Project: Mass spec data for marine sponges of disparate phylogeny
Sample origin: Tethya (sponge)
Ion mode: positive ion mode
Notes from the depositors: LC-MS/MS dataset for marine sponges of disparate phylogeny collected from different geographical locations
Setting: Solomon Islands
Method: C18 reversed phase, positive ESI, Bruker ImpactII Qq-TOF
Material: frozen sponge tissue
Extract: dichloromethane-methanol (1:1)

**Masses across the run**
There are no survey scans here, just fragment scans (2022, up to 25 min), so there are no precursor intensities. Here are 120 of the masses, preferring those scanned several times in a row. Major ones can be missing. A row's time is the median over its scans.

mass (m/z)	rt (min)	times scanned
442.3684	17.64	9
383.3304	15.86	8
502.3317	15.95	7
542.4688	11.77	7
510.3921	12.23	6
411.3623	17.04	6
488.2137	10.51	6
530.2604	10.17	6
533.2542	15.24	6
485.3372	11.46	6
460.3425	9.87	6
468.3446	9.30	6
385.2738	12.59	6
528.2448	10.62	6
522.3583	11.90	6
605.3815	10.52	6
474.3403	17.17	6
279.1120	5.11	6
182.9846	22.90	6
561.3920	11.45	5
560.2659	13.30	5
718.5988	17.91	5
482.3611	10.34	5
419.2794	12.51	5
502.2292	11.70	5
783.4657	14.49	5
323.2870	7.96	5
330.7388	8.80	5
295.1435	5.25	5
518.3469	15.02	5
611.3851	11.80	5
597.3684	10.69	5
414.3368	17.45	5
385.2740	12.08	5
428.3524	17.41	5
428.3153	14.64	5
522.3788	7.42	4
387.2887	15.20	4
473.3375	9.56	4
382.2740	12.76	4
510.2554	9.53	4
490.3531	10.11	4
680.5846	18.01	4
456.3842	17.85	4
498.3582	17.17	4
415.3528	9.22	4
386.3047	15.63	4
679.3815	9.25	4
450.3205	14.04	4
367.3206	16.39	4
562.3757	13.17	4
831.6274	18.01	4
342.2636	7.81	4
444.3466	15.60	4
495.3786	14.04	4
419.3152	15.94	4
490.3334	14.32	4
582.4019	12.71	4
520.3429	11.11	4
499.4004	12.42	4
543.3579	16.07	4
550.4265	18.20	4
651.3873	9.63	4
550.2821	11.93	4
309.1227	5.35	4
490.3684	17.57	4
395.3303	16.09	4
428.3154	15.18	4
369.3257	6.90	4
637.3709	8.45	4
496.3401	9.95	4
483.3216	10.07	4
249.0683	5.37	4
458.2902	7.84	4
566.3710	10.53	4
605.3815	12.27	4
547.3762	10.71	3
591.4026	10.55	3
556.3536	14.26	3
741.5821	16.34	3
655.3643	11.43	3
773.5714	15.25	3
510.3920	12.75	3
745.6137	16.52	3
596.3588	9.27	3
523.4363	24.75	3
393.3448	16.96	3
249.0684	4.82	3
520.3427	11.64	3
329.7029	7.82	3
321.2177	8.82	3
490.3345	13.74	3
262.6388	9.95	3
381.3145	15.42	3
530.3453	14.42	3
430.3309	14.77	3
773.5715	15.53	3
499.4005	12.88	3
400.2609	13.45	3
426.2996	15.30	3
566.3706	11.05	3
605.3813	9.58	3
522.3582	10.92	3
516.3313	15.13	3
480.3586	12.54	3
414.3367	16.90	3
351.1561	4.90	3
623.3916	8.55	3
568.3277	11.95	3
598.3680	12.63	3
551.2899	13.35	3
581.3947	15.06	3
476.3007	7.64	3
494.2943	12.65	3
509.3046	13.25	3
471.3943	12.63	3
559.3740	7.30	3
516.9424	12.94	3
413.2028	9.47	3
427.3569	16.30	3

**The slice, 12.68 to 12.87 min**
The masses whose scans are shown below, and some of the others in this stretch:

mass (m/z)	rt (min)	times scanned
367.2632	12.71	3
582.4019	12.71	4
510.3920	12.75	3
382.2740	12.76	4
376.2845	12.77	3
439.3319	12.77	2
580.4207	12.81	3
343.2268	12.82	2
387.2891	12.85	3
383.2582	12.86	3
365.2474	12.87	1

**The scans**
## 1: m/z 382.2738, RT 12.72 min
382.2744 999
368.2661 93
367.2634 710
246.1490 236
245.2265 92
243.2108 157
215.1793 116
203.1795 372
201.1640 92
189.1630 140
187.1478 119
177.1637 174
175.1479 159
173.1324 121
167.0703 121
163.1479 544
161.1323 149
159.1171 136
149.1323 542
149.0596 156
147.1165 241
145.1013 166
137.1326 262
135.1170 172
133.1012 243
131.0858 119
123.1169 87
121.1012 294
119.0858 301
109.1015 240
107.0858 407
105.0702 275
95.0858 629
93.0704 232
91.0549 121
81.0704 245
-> Ion formula probably C25H36NO2+. This ion alone may not settle the call. Estimated probability 0.80.

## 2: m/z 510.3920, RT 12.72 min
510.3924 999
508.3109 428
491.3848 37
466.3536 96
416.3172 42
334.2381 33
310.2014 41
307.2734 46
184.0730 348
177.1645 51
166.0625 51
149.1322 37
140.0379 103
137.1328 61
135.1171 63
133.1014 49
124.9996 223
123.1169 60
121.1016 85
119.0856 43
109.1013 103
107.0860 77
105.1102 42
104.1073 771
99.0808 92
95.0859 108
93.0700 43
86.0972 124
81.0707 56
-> A weak lead: LPC O-18:0, C26H56NO6P, [M+H]+. Estimated probability 0.54.

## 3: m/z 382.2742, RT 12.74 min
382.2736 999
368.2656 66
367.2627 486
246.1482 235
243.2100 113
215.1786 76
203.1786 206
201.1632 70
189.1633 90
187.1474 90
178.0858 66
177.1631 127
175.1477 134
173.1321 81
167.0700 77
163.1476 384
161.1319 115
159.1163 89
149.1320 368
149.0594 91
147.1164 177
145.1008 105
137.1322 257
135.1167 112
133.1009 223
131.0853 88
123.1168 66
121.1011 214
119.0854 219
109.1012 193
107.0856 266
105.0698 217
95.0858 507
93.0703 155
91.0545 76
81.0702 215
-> Ion formula probably C25H36NO2+. This ion alone may not settle the call. Estimated probability 0.79.

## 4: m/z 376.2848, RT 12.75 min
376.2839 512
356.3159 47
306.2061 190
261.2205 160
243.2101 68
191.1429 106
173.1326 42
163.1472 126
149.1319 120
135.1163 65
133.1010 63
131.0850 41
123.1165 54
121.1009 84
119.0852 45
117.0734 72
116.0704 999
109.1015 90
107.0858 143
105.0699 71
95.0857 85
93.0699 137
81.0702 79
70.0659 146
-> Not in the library, but it fragments like FA 18:3 amide of leucine offset by -16.0313 = -CH4. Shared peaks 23, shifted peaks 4. Formula C23H37NO3, [M+H]+. The formula is firmer than the structure.

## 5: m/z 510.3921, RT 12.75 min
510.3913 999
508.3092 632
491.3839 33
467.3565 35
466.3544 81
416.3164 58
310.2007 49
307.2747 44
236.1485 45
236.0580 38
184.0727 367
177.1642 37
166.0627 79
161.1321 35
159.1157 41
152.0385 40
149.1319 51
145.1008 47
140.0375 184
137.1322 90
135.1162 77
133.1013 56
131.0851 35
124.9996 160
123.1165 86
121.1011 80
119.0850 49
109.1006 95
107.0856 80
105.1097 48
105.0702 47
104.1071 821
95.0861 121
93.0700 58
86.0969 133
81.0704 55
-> Fragments: 184.0727 C5H15NO4P+, 124.9996 C2H6O4P+, 109.1006 C8H13+, 104.1071 C5H14NO+, 95.0861 C7H11+, 86.0969 C5H12N+. A weak lead: LPC O-18:0, C26H56NO6P, [M+H]+. Estimated probability 0.54.

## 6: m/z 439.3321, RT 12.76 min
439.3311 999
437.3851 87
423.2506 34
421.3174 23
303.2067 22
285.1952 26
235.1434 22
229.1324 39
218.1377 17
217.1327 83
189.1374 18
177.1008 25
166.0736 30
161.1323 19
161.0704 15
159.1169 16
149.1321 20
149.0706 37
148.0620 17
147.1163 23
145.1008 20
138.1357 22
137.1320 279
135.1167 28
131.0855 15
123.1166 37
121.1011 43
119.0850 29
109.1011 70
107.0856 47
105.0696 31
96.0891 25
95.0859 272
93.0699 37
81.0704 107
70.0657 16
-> Ion formula probably C28H43N2O2+. Estimated probability 0.72.

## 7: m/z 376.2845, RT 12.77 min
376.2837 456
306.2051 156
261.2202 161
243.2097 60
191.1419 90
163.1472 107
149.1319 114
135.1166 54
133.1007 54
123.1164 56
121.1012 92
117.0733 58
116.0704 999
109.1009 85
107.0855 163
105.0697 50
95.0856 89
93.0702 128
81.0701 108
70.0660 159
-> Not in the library, but it fragments like FA 18:3 amide of leucine offset by -16.0313 = -CH4. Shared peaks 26, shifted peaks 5. Likely C23H37NO3, observed as [M+H]+. The link is tentative.

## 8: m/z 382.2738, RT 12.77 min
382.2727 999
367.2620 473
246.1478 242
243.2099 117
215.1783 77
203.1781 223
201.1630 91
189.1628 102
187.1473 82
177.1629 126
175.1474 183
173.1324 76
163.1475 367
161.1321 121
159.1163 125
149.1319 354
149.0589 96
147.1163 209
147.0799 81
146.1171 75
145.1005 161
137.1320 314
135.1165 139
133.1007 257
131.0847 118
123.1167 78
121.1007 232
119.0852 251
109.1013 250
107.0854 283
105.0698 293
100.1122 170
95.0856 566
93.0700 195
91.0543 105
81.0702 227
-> Ion formula probably C25H36NO2+. This ion alone may not settle the call. Estimated probability 0.83.

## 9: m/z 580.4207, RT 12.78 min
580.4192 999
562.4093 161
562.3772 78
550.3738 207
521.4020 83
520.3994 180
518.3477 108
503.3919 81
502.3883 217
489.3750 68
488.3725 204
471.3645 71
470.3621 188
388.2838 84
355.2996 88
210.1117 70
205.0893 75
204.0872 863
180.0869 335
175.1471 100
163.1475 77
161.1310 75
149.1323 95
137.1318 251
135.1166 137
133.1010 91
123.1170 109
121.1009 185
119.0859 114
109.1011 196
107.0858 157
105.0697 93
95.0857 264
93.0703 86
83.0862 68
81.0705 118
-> Losses from the precursor: H2O to 562.4093, C2H4O2 to 520.3994. C33H58NO7+; most likely C33H57NO7 as [M+H]+. No structure assigned. Estimated probability 0.84.

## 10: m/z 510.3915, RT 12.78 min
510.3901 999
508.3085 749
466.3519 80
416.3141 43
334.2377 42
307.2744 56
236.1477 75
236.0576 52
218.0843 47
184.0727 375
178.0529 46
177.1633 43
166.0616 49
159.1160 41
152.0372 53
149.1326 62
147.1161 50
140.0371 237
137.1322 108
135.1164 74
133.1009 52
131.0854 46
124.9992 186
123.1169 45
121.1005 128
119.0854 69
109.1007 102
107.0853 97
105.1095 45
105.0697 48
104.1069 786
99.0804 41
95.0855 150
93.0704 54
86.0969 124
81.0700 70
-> Fragment formulas: 184.0727 C5H15NO4P+, 124.9992 C2H6O4P+, 104.1069 C5H14NO+, 95.0855 C7H11+. A weak lead: LPC O-18:0, C26H56NO6P, [M+H]+. Estimated probability 0.54.

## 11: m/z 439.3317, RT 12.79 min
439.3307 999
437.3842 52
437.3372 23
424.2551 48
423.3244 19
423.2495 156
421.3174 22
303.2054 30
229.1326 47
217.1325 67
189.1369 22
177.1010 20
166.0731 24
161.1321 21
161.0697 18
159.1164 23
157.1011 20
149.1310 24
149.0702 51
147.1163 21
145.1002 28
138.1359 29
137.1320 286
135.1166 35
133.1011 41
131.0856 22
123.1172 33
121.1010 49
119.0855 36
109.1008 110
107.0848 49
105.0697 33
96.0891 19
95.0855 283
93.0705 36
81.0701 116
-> Ion formula probably C28H43N2O2+. Estimated probability 0.72.

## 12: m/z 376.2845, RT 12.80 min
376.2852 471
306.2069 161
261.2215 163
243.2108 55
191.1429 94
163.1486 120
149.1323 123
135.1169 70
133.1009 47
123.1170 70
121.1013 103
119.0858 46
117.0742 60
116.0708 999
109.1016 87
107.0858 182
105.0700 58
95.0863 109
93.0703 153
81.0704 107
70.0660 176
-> Assigned ions: 116.0708 C5H10NO2+, 107.0858 C8H11+. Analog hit: FA 18:3 amide of leucine | [M+H]+ | delta -16.0313 | -CH4. (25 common, 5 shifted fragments) Ion C23H38NO3+, neutral C23H37NO3. The link is tentative.

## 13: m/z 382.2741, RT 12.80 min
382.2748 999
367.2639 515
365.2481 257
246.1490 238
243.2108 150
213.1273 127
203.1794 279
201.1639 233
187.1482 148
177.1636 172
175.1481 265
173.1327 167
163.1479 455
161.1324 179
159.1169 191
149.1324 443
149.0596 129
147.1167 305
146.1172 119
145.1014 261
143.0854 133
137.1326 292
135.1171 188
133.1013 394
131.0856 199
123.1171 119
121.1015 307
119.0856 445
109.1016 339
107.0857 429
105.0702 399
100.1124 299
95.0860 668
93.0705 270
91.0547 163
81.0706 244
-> Losses from the precursor: NH3 to 365.2481. Ion formula probably C25H36NO2+. This ion alone may not settle the call. Estimated probability 0.54.

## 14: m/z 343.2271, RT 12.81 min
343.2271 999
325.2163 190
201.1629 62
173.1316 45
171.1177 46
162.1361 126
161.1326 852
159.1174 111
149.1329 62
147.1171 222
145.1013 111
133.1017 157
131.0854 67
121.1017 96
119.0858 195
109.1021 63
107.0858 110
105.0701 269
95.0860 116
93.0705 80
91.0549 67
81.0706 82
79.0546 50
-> Assigned ions: 325.2163 C22H29O2+, 161.1326 C12H17+, 147.1171 C11H15+, 119.0858 C9H11+, 105.0701 C8H9+, 95.0860 C7H11+. Composition C22H31O3+; not identified further. Estimated probability 0.99.

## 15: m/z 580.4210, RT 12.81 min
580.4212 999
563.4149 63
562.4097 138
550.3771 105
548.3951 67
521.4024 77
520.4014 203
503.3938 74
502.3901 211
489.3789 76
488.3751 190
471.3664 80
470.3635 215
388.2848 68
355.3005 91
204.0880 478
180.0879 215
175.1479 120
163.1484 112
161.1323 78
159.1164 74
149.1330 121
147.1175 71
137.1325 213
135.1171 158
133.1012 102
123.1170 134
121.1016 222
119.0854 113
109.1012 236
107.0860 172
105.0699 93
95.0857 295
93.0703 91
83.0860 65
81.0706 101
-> Losses from the precursor: H2O to 562.4097, CH4O to 548.3951, C2H4O2 to 520.4014. Peaks explained: 204.0880 C8H14NO5+, 180.0879 C6H14NO5+, 109.1012 C8H13+, 95.0857 C7H11+. C33H58NO7+; most likely C33H57NO7 as [M+H]+. No structure assigned. Estimated probability 0.85.

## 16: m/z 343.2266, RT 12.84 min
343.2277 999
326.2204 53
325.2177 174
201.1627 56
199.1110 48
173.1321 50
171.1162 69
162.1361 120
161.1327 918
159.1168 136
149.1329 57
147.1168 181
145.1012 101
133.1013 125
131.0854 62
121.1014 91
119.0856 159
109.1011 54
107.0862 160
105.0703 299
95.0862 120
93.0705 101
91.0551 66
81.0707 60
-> Composition C22H31O3+; not identified further. Estimated probability 0.99.

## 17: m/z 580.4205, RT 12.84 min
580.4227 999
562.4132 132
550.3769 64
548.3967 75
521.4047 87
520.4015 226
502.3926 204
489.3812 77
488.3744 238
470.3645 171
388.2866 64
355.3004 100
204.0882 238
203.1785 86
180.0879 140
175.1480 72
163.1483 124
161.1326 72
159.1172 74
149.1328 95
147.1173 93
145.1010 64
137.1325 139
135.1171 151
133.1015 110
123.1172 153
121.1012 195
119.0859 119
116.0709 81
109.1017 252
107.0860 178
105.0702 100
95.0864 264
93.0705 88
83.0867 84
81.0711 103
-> C33H58NO7+; most likely C33H57NO7 as [M+H]+. No structure assigned. Estimated probability 0.85.

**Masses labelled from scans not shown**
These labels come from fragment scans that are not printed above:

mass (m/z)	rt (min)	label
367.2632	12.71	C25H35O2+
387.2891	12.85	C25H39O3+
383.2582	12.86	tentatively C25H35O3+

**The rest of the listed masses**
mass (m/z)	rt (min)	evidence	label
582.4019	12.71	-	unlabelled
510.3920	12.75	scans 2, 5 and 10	tentatively LPC O-18:0, C26H56NO6P [M+H]+
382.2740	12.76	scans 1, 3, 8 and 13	tentatively C25H36NO2+
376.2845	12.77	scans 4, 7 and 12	probably C23H37NO3 [M+H]+
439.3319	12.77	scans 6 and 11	tentatively C28H43N2O2+
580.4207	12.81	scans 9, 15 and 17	probably C33H57NO7 [M+H]+
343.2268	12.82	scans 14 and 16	C22H31O3+
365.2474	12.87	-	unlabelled